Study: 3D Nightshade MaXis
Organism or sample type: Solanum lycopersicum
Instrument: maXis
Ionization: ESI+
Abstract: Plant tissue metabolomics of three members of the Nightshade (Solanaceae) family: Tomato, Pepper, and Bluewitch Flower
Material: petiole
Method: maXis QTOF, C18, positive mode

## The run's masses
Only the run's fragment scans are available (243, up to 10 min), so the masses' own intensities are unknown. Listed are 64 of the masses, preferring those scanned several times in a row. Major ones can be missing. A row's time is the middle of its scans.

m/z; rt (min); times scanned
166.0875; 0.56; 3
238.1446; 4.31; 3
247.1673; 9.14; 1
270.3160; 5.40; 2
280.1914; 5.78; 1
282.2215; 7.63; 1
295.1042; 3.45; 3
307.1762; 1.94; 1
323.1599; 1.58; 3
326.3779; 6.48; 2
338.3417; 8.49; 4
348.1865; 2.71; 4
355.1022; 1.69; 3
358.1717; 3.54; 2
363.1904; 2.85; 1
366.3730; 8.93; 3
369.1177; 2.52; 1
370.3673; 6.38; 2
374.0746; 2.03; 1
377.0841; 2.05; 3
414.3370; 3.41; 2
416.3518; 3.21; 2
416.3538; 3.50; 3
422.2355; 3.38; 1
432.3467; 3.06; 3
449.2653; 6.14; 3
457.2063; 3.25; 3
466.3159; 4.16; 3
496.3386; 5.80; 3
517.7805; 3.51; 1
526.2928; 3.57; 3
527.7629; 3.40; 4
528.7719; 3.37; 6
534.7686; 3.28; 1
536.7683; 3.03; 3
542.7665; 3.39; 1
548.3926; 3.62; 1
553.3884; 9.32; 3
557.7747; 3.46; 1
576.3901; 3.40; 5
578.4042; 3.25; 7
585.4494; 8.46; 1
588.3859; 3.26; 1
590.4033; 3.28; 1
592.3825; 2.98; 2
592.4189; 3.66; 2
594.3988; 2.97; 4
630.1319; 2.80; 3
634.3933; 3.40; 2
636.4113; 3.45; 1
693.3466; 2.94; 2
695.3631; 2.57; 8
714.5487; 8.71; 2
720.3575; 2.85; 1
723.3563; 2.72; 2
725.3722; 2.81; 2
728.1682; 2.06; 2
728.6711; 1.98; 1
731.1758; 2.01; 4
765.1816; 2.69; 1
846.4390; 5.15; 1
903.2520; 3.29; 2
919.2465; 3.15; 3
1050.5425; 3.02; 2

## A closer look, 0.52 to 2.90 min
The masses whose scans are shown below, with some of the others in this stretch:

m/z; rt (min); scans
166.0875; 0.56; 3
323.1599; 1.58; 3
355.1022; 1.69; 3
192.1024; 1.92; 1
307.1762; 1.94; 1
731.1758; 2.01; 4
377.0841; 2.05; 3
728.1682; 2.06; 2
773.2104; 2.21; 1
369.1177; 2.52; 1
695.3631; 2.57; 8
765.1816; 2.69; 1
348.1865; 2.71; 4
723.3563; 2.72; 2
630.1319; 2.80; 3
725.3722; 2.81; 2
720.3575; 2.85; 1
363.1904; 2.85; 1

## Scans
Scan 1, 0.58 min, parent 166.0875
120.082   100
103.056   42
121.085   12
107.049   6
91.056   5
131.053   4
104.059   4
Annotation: Tentative composition C9H12NO2+. A better scan would help confirm this.
Candidates for C9H8O2 [M+NH4]+, with the chance of each: Cinnamic acid, O=C(O)C=Cc1ccccc1 0.15 | other 0.85
Peaks: m/z 120.082 C8H10N+ (loss of CH2O2) | m/z 107.049 C7H7O+ (loss of C2H5NO)

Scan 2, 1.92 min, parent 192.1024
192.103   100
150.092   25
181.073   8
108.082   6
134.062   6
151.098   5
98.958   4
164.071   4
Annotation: Composition C11H14NO2+; not identified further. A better scan would help confirm this.
Peaks: m/z 192.103 precursor | m/z 164.071 C9H10NO2+ (loss of C2H4) | m/z 150.092 C9H12NO+ (loss of C2H2O)

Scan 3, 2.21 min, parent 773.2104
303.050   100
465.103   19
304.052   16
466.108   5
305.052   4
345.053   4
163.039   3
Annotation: [M+H]+ of C33H40O21; a weak lead is CC1OC(OCC2OC(Oc3cc(O)c4c(=O)c(OC5OC(CO)C(O)C(O)C5O)c(-c5ccc(O)c(O)c5)oc4c3)C(O)C(O)C2O)C(O)C(O)C1O or something close to it. Likely class: Flavonoids.
Peaks: m/z 465.103 C21H21O12+ | m/z 303.050 C15H11O7+

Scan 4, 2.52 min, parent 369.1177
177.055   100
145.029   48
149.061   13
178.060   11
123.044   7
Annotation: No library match. Candidate ion formulas, none certain: C18H17N4O5+, score 0.12.

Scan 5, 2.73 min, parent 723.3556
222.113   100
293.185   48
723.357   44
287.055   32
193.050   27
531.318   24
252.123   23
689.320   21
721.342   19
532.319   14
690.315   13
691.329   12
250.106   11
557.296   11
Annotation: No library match. No confident formula. Losses from the precursor: CH4O to 691.329.

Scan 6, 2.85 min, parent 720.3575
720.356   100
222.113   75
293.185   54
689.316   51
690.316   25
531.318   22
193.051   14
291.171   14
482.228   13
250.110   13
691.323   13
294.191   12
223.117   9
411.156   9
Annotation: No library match. No confident formula. Losses from the precursor: CH5N to 689.316.

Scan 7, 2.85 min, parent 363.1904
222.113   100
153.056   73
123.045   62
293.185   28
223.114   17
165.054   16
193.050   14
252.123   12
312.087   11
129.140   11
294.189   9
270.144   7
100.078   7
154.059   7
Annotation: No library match. Candidate ion formulas, none certain: C19H27N2O5+, score 0.21.

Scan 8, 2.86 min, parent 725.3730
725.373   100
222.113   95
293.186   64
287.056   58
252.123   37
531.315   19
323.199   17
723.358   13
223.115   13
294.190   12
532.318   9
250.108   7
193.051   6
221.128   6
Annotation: Tentative composition C38H53N4O10+.
Peaks: m/z 725.373 precursor | m/z 293.186 C16H25N2O3+ | m/z 252.123 C13H18NO4+ | m/z 250.108 C13H16NO4+ | m/z 222.113 C12H16NO3+ | m/z 221.128 C12H17N2O2+

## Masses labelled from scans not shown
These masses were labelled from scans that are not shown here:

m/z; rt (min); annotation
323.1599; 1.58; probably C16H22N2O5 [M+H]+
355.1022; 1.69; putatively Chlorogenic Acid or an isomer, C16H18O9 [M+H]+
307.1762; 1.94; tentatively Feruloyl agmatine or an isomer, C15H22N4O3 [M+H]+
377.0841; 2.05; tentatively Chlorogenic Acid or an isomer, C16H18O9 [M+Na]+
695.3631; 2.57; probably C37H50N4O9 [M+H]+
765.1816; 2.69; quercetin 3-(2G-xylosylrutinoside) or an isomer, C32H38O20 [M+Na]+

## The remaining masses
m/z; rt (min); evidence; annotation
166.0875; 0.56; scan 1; tentatively C9H12NO2+
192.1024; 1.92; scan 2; probably C11H14NO2+
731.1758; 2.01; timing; probably [2M+Na]+ of the molecule that gives 377.0841 (tentatively Chlorogenic Acid or an isomer)
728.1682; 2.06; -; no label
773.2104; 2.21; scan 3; tentatively CC1OC(OCC2OC(Oc3cc(O)c4c(=O)c(OC5OC(CO)C(O)C(O)C5O)c(-c5ccc(O)c(O)c5)oc4c3)C(O)C(O)C2O)C(O)C(O)C1O or an isomer, C33H40O21 [M+H]+
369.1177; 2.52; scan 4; no label
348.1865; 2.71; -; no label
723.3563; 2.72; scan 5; no label
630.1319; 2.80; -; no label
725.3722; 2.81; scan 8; tentatively C38H53N4O10+
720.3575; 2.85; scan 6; no label
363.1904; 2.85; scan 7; no label

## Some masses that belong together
- At 2.05 min, 2 masses probably come from one molecule, tentatively Chlorogenic Acid or an isomer (C16H18O9): 377.0841 [M+Na]+ and 731.1758 [2M+Na]+.